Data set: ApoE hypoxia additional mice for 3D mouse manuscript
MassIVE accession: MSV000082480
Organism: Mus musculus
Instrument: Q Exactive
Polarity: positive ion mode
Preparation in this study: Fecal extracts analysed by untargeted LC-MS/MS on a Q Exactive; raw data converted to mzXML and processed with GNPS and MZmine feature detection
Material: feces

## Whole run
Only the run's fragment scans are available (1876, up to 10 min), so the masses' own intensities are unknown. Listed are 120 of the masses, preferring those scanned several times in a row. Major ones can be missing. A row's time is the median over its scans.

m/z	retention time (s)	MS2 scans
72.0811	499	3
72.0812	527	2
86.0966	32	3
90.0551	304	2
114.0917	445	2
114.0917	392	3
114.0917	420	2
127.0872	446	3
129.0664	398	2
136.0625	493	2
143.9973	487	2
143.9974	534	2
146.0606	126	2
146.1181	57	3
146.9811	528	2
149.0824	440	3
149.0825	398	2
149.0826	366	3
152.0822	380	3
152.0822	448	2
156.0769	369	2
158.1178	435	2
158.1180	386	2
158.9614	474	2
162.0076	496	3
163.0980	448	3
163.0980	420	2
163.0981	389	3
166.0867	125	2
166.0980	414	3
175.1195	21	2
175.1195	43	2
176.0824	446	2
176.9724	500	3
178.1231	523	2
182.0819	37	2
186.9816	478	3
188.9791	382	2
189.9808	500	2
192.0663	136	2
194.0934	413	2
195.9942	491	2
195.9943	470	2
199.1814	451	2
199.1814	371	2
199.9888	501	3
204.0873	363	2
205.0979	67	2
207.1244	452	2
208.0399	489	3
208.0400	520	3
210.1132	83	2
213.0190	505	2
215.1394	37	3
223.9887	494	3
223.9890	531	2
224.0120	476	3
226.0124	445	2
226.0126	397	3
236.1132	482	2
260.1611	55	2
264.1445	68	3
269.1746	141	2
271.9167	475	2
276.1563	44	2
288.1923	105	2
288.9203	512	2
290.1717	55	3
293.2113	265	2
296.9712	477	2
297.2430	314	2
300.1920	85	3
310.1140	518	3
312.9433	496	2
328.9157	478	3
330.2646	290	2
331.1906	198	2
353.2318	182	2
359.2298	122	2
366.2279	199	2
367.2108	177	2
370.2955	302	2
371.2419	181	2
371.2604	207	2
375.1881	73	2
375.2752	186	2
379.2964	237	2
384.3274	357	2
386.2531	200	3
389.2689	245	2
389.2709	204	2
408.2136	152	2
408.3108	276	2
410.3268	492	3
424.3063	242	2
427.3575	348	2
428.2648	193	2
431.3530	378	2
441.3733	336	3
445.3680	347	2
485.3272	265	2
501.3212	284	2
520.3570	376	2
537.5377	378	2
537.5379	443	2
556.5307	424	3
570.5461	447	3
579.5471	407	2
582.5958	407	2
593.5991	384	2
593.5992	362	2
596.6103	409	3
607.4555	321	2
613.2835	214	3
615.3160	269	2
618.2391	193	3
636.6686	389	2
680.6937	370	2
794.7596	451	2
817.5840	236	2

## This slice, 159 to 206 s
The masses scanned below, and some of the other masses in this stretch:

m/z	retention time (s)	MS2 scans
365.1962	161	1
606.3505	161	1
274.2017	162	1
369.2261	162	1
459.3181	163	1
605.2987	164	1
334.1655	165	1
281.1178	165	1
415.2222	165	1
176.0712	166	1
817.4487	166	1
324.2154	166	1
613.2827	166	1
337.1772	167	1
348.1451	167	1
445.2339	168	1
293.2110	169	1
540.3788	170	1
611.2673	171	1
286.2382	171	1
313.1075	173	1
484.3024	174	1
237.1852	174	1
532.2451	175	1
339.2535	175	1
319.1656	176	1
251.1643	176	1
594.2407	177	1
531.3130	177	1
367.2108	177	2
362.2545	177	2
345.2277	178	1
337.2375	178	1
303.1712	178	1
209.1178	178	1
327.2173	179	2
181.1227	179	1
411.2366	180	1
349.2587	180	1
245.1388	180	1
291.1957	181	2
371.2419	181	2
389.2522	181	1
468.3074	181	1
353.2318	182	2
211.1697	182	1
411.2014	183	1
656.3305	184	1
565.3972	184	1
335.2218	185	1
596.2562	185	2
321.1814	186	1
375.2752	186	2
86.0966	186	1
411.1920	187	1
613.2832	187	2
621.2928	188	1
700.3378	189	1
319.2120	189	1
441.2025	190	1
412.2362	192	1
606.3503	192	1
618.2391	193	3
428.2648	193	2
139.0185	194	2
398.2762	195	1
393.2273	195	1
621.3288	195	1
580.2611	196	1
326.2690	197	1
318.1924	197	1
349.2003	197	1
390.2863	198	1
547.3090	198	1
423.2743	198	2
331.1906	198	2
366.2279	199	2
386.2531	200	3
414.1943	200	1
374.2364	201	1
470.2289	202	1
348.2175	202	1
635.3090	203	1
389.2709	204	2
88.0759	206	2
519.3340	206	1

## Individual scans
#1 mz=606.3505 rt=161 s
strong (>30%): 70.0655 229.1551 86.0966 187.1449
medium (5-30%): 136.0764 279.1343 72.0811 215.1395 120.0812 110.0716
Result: Likely formula C30H47N5O8 ([M+H]+, ion C30H48N5O8+). Estimated probability 0.97. Likely class: Polypeptides.
Fragment ions:
- 70.0655 C4H8N+
- 72.0811 C4H10N+
- 86.0966 C5H12N+
- 110.0716 C5H8N3+
- 120.0812 C8H10N+
- 136.0764 C8H10NO+
- 187.1449 C9H19N2O2+
- 215.1395 C10H19N2O3+
- 229.1551 C11H21N2O3+
- 279.1343 C14H19N2O4+

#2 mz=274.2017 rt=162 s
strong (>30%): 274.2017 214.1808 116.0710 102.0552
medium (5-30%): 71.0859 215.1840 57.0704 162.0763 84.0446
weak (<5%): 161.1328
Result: Likely formula C14H27NO4 ([M+H]+, ion C14H28NO4+). Estimated probability 0.88. Likely class: Carboxylic acids and derivatives.
Fragment ions:
- 57.0704 C4H9+
- 71.0859 C5H11+
- 84.0446 C4H6NO+
- 102.0552 C4H8NO2+
- 116.0710 C5H10NO2+
- 161.1328 C12H17+
- 162.0763 C6H12NO4+
- 214.1808 C12H24NO2+ loss of C2H4O2
- 274.2017 precursor

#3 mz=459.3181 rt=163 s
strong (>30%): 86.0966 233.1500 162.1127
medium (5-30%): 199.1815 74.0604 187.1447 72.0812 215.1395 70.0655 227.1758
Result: Likely formula C22H42N4O6 ([M+H]+, ion C22H43N4O6+). Estimated probability 0.95. Likely class: Polypeptides.
Fragment ions:
- 70.0655 C4H8N+
- 72.0812 C4H10N+
- 74.0604 C3H8NO+
- 86.0966 C5H12N+
- 162.1127 C7H16NO3+
- 187.1447 C9H19N2O2+
- 199.1815 C11H23N2O+
- 215.1395 C10H19N2O3+
- 227.1758 C12H23N2O2+
- 233.1500 C10H21N2O4+

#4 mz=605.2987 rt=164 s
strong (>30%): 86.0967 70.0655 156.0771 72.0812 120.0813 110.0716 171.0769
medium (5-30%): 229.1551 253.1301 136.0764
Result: Ion formula probably C33H41N4O7+. This spectrum alone may not be enough to confirm it. Estimated probability 0.52.
Fragment ions:
- 70.0655 C4H8N+
- 72.0812 C4H10N+
- 86.0967 C5H12N+
- 110.0716 C5H8N3+
- 120.0813 C8H10N+
- 136.0764 C8H10NO+
- 156.0771 C6H10N3O2+
- 171.0769 C7H11N2O3+
- 229.1551 C11H21N2O3+
- 253.1301 C11H17N4O3+

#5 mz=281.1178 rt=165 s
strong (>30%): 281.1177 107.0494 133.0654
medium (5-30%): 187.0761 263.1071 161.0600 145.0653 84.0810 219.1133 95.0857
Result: Precursor ion composition C18H17O3+; no structure assigned.
Fragment ions:
- 95.0857 C7H11+
- 107.0494 C7H7O+
- 133.0654 C9H9O+
- 145.0653 C10H9O+
- 161.0600 C10H9O2+
- 187.0761 C12H11O2+ loss of C6H6O
- 263.1071 C18H15O2+ loss of H2O
- 281.1177 precursor

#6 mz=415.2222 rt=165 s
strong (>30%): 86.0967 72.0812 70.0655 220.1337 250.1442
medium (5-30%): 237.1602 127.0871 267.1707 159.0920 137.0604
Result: Likely formula C23H30N2O5 ([M+H]+, ion C23H31N2O5+). Estimated probability 0.93.
Structure candidates for C23H30N2O5 [M+H]+, most likely first:
- COc1cc(CCC(=O)NCCCCNC(=O)CCc2ccc(O)cc2)ccc1O (in silico), p=0.21
- something else, p=0.79
Fragment ions:
- 70.0655 C4H8N+
- 72.0812 C4H10N+
- 86.0967 C5H12N+
- 127.0871 C6H11N2O+
- 137.0604 C8H9O2+
- 159.0920 C10H11N2+
- 220.1337 C13H18NO2+
- 237.1602 C13H21N2O2+
- 250.1442 C14H20NO3+
- 267.1707 C14H23N2O3+

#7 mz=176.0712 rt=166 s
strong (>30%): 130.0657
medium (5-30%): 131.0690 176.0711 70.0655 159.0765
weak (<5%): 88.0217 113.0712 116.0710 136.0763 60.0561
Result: Tentatively Indole-3-acetic acid, O=C(O)Cc1c[nH]c2ccccc12 (C10H9NO2, [M+H]+). Estimated probability 0.59. Likely class: Indoles and derivatives.
Structure candidates for C10H9NO2 [M+H]+, most likely first:
- Indole-3-acetic acid, O=C(O)Cc1c[nH]c2ccccc12, p=0.59
- 1H-indol-3-ylmethyl formate, O=COCc1c[nH]c2ccccc12, p=0.04
- something else, p=0.37
Fragment ions:
- 130.0657 C9H8N+ loss of CH2O2
- 176.0711 precursor

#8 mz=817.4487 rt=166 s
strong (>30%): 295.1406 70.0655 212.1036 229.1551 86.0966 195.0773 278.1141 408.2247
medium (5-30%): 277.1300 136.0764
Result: Ion formula probably C39H61N8O11+. Estimated probability 0.56.
Fragment ions:
- 70.0655 C4H8N+
- 86.0966 C5H12N+
- 136.0764 C8H10NO+
- 195.0773 C9H11N2O3+
- 212.1036 C9H14N3O3+
- 229.1551 C11H21N2O3+
- 278.1141 C13H16N3O4+

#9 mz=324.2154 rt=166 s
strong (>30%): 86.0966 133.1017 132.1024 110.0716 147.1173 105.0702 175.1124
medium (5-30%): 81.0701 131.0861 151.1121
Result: [M+H]+ of C18H29NO4; probably JA-L-Ile, CCC=CCC1C(=O)CCC1CC(=O)NC(C(=O)O)C(C)CC or a near isomer. Estimated probability 0.89. Likely class: Carboxylic acids and derivatives.
Fragment ions:
- 81.0701 C6H9+
- 86.0966 C5H12N+
- 105.0702 C8H9+
- 131.0861 C10H11+
- 132.1024 C6H14NO2+
- 133.1017 C10H13+
- 147.1173 C11H15+
- 151.1121 C10H15O+
- 175.1124 C12H15O+

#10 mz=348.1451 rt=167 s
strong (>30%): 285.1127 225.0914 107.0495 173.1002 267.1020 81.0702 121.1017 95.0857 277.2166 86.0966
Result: The ion is C18H22NO6+. Estimated probability 0.95.
Fragment ions:
- 81.0702 C6H9+
- 95.0857 C7H11+
- 107.0495 C7H7O+
- 225.0914 C15H13O2+
- 267.1020 C17H15O3+
- 285.1127 C17H17O4+ loss of CH5NO2

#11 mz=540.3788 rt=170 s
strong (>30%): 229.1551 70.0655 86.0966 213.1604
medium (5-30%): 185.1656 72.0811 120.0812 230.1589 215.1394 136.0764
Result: Likely formula C27H49N5O6 ([M+H]+, ion C27H50N5O6+). Estimated probability 0.99.
Fragment ions:
- 70.0655 C4H8N+
- 72.0811 C4H10N+
- 86.0966 C5H12N+
- 120.0812 C8H10N+
- 136.0764 C8H10NO+
- 185.1656 C10H21N2O+
- 213.1604 C11H21N2O2+
- 215.1394 C10H19N2O3+
- 229.1551 C11H21N2O3+

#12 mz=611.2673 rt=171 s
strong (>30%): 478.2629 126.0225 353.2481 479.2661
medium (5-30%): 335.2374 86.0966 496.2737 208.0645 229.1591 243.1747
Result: Likely formula C26H43NO10S2 ([M+NH4]+, ion C26H47N2O10S2+). Estimated probability 0.95. Likely class: Steroids and steroid derivatives.
Structure candidates for C26H43NO10S2 [M+NH4]+, most likely first:
- Taurocholenate sulfate, CC(C=CC(=O)NCCS(=O)(=O)O)C1CCC2C3C(O)CC4CC(OS(=O)(=O)O)CCC4(C)C3CC(O)C12C, p=0.10
- CC(CCC(=O)NCCS(=O)(=O)O)C1CCC2C3C(OS(=O)(=O)O)CC4CC(=O)CCC4(C)C3CC(O)C12C (in silico), p=0.07
- CC(CCC(=O)NCCS(=O)(=O)O)C1CCC2C3C(O)CC4CC(=O)CCC4(C)C3CC(OS(=O)(=O)O)C12C (in silico), p=0.04
- something else, p=0.79
Fragment ions:
- 86.0966 C5H12N+
- 126.0225 C2H8NO3S+
- 208.0645 C7H14NO4S+
- 229.1591 C16H21O+
- 243.1747 C17H23O+

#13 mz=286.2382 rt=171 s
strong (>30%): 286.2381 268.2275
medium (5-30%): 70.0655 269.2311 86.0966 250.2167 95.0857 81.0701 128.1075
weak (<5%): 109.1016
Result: Likely formula C16H31NO3 ([M+H]+, ion C16H32NO3+). Estimated probability 0.83.
Structure candidates for C16H31NO3 [M+H]+, most likely first:
- CC1NC(CCCCCCCCCC(=O)O)CCC1O (in silico), p=0.13
- something else, p=0.87
Fragment ions:
- 70.0655 C4H8N+
- 81.0701 C6H9+
- 86.0966 C5H12N+
- 95.0857 C7H11+
- 109.1016 C8H13+
- 128.1075 C7H14NO+
- 250.2167 C16H28NO+ loss of 2 H2O
- 268.2275 C16H30NO2+ loss of H2O
- 286.2381 precursor

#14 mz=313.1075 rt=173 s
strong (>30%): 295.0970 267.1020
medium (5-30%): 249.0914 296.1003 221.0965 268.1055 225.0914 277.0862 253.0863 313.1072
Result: Likely formula C18H16O5 ([M+H]+, ion C18H17O5+). Estimated probability 0.84.
Fragment ions:
- 221.0965 C16H13O+ loss of C2H4O4
- 225.0914 C15H13O2+ loss of C3H4O3
- 249.0914 C17H13O2+ loss of CH2O2 + H2O
- 253.0863 C16H13O3+ loss of C2H4O2
- 267.1020 C17H15O3+ loss of CH2O2
- 277.0862 C18H13O3+ loss of 2 H2O
- 295.0970 C18H15O4+ loss of H2O
- 313.1072 precursor

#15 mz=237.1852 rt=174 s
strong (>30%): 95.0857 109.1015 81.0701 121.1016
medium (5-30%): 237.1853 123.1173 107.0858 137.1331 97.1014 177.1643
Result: Likely formula C15H24O2 ([M+H]+, ion C15H25O2+). Estimated probability 0.87.
Fragment ions:
- 81.0701 C6H9+
- 95.0857 C7H11+
- 97.1014 C7H13+
- 107.0858 C8H11+
- 109.1015 C8H13+
- 123.1173 C9H15+
- 137.1331 C10H17+
- 177.1643 C13H21+ loss of C2H4O2
- 237.1853 precursor

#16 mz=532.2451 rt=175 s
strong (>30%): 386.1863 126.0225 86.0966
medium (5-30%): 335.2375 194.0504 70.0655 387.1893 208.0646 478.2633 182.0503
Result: Precursor loses C6H10O4 to 386.1863. By mass alone: 86.0966 C5H12N+, 70.0655 C4H8N+. Formula: undetermined. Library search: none.

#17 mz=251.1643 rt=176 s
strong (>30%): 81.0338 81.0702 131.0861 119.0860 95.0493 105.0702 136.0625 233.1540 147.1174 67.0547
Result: The ion is C15H23O3+. Estimated probability 1.00.
Structure candidates for C15H22O3 [M+H]+, most likely first:
- 11-(furan-2-yl)undec-9-enoic acid, O=C(O)CCCCCCCC=CCc1ccco1, p=0.19
- something else, p=0.81
Fragment ions:
- 67.0547 C5H7+
- 81.0338 C5H5O+
- 81.0702 C6H9+
- 95.0493 C6H7O+
- 105.0702 C8H9+
- 119.0860 C9H11+
- 131.0861 C10H11+
- 147.1174 C11H15+
- 233.1540 C15H21O2+ loss of H2O

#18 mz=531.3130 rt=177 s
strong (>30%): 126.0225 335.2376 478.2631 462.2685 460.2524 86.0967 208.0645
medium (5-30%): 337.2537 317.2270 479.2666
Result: Ion formula probably C26H47N2O7S+. Estimated probability 0.67. Likely class: Steroids and steroid derivatives.
Structure candidates for C26H43NO7S [M+NH4]+, most likely first:
- CC(CCC(=O)NCCS(=O)(=O)O)C1CCC2C3C(=O)C(O)C4CC(O)CCC4(C)C3CCC12C (in silico), p=0.14
- something else, p=0.86
Fragment ions:
- 86.0967 C5H12N+
- 126.0225 C2H8NO3S+
- 208.0645 C7H14NO4S+
- 460.2524 C26H38NO4S+
- 478.2631 C26H40NO5S+ loss of 2 H2O + NH3

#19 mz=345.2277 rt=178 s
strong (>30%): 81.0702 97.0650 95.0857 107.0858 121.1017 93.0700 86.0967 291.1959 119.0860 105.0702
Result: Precursor loses 3 H2O to 291.1959. By mass alone: 119.0860 C9H11+, 107.0858 C8H11+, 105.0702 C8H9+, 97.0650 C6H9O+, 95.0857 C7H11+, 93.0700 C7H9+, 86.0967 C5H12N+, 81.0702 C6H9+. Formula: undetermined. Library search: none.

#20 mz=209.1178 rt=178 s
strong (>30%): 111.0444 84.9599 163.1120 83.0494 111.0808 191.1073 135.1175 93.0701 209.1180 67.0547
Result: The ion is C12H17O3+. Estimated probability 1.00.
Fragment ions:
- 67.0547 C5H7+
- 83.0494 C5H7O+
- 93.0701 C7H9+
- 111.0444 C6H7O2+ loss of C6H10O
- 111.0808 C7H11O+ loss of C5H6O2
- 135.1175 C10H15+ loss of C2H2O3
- 163.1120 C11H15O+ loss of CH2O2
- 191.1073 C12H15O2+ loss of H2O
- 209.1180 precursor

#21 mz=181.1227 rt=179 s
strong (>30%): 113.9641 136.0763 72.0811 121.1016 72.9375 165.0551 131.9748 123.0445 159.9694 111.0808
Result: Likely formula C11H16O2 ([M+H]+, ion C11H17O2+). Some main peaks are unassigned, so the spectrum may be mixed.

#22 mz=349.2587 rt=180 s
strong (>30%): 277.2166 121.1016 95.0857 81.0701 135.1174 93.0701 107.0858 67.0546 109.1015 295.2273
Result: Likely formula C18H36O6 ([M+H]+, ion C18H37O6+). Estimated probability 0.98. Likely class: Fatty Acyls.
Structure candidates for C18H36O6 [M+H]+, most likely first:
- 9,10,12,13-Tetrahydroxyoctadecanoic acid, CCCCCC(O)C(O)CC(O)C(O)CCCCCCCC(=O)O, p=0.19
- O=C(O)CCCCCCCC(O)CCC(O)C(O)CCCCCO (in silico), p=0.05
- something else, p=0.76
Fragment ions:
- 67.0546 C5H7+
- 81.0701 C6H9+
- 93.0701 C7H9+
- 95.0857 C7H11+
- 107.0858 C8H11+
- 109.1015 C8H13+
- 135.1174 C10H15+
- 277.2166 C18H29O2+
- 295.2273 C18H31O3+ loss of 3 H2O

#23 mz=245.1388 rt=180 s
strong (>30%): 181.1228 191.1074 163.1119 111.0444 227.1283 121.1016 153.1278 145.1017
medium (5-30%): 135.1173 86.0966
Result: C12H21O5+ fits the precursor's mass; [M+H]+ of C12H20O5. Structure not assigned.
Fragment ions:
- 111.0444 C6H7O2+
- 135.1173 C10H15+
- 145.1017 C11H13+
- 153.1278 C10H17O+ loss of C2H4O4
- 163.1119 C11H15O+
- 181.1228 C11H17O2+ loss of CH2O2 + H2O
- 191.1074 C12H15O2+ loss of 3 H2O
- 227.1283 C12H19O4+ loss of H2O

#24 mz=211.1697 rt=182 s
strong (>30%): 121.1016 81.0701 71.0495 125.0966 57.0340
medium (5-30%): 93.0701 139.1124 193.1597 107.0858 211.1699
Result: Likely formula C13H22O2 ([M+H]+, ion C13H23O2+). Estimated probability 0.86.
Fragment ions:
- 57.0340 C3H5O+
- 71.0495 C4H7O+
- 81.0701 C6H9+
- 93.0701 C7H9+
- 107.0858 C8H11+
- 125.0966 C8H13O+ loss of C5H10O
- 139.1124 C9H15O+ loss of C4H8O
- 193.1597 C13H21O+ loss of H2O
- 211.1699 precursor

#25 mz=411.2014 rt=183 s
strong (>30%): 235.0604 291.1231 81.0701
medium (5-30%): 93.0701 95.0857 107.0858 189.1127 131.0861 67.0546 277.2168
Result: By mass alone: 131.0861 C10H11+, 107.0858 C8H11+, 95.0857 C7H11+, 93.0701 C7H9+, 81.0701 C6H9+, 67.0546 C5H7+. Formula: undetermined. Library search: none.

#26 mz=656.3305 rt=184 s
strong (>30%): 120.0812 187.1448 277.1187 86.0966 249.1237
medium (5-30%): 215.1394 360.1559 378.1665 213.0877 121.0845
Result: Likely formula C33H45N5O9 ([M+H]+, ion C33H46N5O9+). Estimated probability 1.00. Likely class: Carboxylic acids and derivatives.
Structure candidates for C33H45N5O9 [M+H]+, most likely first:
- CCC(C)C(NC(=O)C(NC(=O)C(CCC(=O)O)NC(=O)C(N)Cc1ccccc1)C(C)O)C(=O)NC(Cc1ccccc1)C(=O)O (in silico), p=0.07
- CC(C)CC(NC(=O)C(NC(=O)C(CCC(=O)O)NC(=O)C(N)Cc1ccccc1)C(C)O)C(=O)NC(Cc1ccccc1)C(=O)O (in silico), p=0.06
- something else, p=0.87
Fragment ions:
- 86.0966 C5H12N+
- 120.0812 C8H10N+
- 187.1448 C9H19N2O2+
- 213.0877 C9H13N2O4+
- 215.1394 C10H19N2O3+
- 249.1237 C13H17N2O3+
- 277.1187 C14H17N2O4+
- 360.1559 C18H22N3O5+
- 378.1665 C18H24N3O6+

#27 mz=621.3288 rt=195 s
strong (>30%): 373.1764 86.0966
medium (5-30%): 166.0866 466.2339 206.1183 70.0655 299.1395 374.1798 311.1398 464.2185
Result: Ion formula probably C34H45N4O7+. Estimated probability 0.74.
Fragment ions:
- 70.0655 C4H8N+
- 86.0966 C5H12N+
- 166.0866 C9H12NO2+
- 206.1183 C12H16NO2+
- 299.1395 C17H19N2O3+
- 311.1398 C18H19N2O3+
- 373.1764 C20H25N2O5+
- 464.2185 C26H30N3O5+
- 466.2339 C26H32N3O5+

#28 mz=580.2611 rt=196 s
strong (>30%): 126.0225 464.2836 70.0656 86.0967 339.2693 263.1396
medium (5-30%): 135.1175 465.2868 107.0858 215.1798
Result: Likely formula C26H45NO9S2 ([M+H]+, ion C26H46NO9S2+). Estimated probability 0.95. Likely class: Steroids and steroid derivatives.
Structure candidates for C26H45NO9S2 [M+H]+, most likely first:
- taurodeoxycholic acid 3-sulfate, CC(CCC(=O)NCCS(=O)(=O)O)C1CCC2C3CCC4CC(OS(=O)(=O)O)CCC4(C)C3CC(O)C12C, p=0.10
- something else, p=0.90
Fragment ions:
- 70.0656 C4H8N+
- 86.0967 C5H12N+
- 107.0858 C8H11+
- 126.0225 C2H8NO3S+
- 135.1175 C10H15+
- 215.1798 C16H23+
- 339.2693 C24H35O+

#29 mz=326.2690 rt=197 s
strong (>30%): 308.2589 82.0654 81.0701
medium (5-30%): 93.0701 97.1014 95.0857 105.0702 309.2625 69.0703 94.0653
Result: Tentatively the lipid SPB 19:3;O3 (C19H35NO3, [M+H]+). Estimated probability 0.73.
Fragment ions:
- 69.0703 C5H9+
- 81.0701 C6H9+
- 82.0654 C5H8N+
- 93.0701 C7H9+
- 94.0653 C6H8N+
- 95.0857 C7H11+
- 97.1014 C7H13+
- 105.0702 C8H9+
- 308.2589 C19H34NO2+ loss of H2O

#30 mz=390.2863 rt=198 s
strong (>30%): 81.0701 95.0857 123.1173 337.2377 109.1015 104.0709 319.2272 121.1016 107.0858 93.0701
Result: Ion formula probably C20H40NO6+. Estimated probability 0.54.
Fragment ions:
- 81.0701 C6H9+
- 93.0701 C7H9+
- 95.0857 C7H11+
- 107.0858 C8H11+
- 109.1015 C8H13+
- 123.1173 C9H15+
- 319.2272 C20H31O3+
- 337.2377 C20H33O4+ loss of 2 H2O + NH3

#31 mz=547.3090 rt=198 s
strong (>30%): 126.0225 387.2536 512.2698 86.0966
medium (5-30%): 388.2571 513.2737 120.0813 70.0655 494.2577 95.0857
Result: By mass alone: 120.0813 C8H10N+, 95.0857 C7H11+, 86.0966 C5H12N+, 70.0655 C4H8N+. Formula: undetermined. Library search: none.

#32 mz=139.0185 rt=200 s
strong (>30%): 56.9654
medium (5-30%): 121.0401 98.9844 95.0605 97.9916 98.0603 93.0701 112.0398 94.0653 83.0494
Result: Formula: undetermined. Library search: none.

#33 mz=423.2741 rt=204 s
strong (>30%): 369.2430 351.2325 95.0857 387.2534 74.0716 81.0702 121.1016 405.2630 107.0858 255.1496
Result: Precursor loses H2O to 405.2630, 2 H2O to 387.2534, 3 H2O to 369.2430. By mass alone: 107.0858 C8H11+, 95.0857 C7H11+, 81.0702 C6H9+, 74.0716 C2H8N3+. Formula: undetermined. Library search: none.

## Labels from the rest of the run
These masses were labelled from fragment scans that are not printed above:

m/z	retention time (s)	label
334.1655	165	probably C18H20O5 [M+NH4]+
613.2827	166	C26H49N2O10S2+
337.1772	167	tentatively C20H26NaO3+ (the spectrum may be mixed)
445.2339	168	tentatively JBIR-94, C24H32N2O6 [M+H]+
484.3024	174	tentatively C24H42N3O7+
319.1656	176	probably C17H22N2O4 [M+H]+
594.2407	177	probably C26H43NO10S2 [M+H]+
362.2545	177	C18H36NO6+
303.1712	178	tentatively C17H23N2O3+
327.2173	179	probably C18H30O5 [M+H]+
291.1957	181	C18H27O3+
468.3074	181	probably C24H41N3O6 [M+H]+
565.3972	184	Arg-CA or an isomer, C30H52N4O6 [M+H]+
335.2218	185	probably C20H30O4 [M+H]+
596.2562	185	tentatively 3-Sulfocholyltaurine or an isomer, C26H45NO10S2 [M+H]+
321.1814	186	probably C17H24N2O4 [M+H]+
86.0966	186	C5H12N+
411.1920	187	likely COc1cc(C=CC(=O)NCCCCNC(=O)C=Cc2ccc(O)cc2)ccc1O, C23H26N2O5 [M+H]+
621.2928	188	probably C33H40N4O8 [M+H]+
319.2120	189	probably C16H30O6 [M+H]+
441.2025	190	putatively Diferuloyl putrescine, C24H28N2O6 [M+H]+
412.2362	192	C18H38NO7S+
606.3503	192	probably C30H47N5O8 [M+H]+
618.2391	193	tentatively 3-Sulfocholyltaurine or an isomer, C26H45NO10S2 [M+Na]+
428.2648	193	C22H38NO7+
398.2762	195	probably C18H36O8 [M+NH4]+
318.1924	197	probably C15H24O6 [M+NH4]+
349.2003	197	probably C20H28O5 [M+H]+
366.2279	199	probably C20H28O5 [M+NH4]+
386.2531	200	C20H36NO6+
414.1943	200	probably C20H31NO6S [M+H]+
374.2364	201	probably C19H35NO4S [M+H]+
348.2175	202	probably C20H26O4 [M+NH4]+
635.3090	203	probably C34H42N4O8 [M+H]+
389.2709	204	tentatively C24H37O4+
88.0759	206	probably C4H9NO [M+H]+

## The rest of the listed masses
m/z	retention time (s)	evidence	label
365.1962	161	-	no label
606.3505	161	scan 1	probably C30H47N5O8 [M+H]+
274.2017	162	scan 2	probably C14H27NO4 [M+H]+
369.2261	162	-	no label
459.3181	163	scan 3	probably C22H42N4O6 [M+H]+
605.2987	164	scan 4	tentatively C33H41N4O7+
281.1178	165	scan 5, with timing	probably [M+H-2H2O]+ of the molecule that gives 334.1655 (C18H20O5)
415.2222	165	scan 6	probably C23H30N2O5 [M+H]+
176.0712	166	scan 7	tentatively Indole-3-acetic acid, C10H9NO2 [M+H]+
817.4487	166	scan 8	tentatively C39H61N8O11+
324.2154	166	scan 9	likely JA-L-Ile or an isomer, C18H29NO4 [M+H]+
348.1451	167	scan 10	C18H22NO6+
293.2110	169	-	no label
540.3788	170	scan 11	probably C27H49N5O6 [M+H]+
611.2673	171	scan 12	probably C26H43NO10S2 [M+NH4]+
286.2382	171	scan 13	probably C16H31NO3 [M+H]+
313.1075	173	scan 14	probably C18H16O5 [M+H]+
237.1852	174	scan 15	probably C15H24O2 [M+H]+
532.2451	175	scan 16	no label
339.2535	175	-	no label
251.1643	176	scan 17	C15H23O3+
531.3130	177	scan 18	tentatively C26H47N2O7S+
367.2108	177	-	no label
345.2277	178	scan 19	no label
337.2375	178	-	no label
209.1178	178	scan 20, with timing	probably [M+H-2H2O]+ of the molecule that gives 245.1388 (C12H20O5)
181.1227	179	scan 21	probably C11H16O2 [M+H]+ (the spectrum may be mixed)
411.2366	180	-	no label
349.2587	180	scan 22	probably C18H36O6 [M+H]+
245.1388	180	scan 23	probably C12H20O5 [M+H]+
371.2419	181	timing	probably [M+Na]+ of the molecule that gives 349.2587 (C18H36O6)
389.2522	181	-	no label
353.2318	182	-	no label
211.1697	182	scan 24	probably C13H22O2 [M+H]+
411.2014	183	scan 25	no label
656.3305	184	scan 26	probably C33H45N5O9 [M+H]+
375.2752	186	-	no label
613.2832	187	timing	probably [M+NH4]+ of the molecule that gives 596.2562 (tentatively 3-Sulfocholyltaurine or an isomer)
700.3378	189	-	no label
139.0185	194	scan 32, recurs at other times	no label (perhaps background, or a peak's tail)
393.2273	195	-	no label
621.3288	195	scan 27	tentatively C34H45N4O7+
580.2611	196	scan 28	probably C26H45NO9S2 [M+H]+
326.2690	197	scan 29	tentatively SPB 19:3;O3, C19H35NO3 [M+H]+
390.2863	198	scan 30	tentatively C20H40NO6+
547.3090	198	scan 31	no label
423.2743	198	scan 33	no label
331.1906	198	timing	probably [M+H-H2O]+ of the molecule that gives 349.2003 (C20H28O5)
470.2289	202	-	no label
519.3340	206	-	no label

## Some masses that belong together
- At 165 s, 2 masses probably come from one molecule, C18H20O5: 334.1655 [M+NH4]+ and 281.1178 [M+H-2H2O]+.
- At 180 s, 2 masses probably come from one molecule, C18H36O6: 349.2587 [M+H]+ and 371.2419 [M+Na]+.
- At 180 s, 2 masses probably come from one molecule, C12H20O5: 245.1388 [M+H]+ and 209.1178 [M+H-2H2O]+.
- At 185 s, 2 masses probably come from one molecule, tentatively 3-Sulfocholyltaurine or an isomer (C26H45NO10S2): 596.2562 [M+H]+ and 613.2832 [M+NH4]+.
- At 197 s, 2 masses probably come from one molecule, C20H28O5: 349.2003 [M+H]+ and 331.1906 [M+H-H2O]+.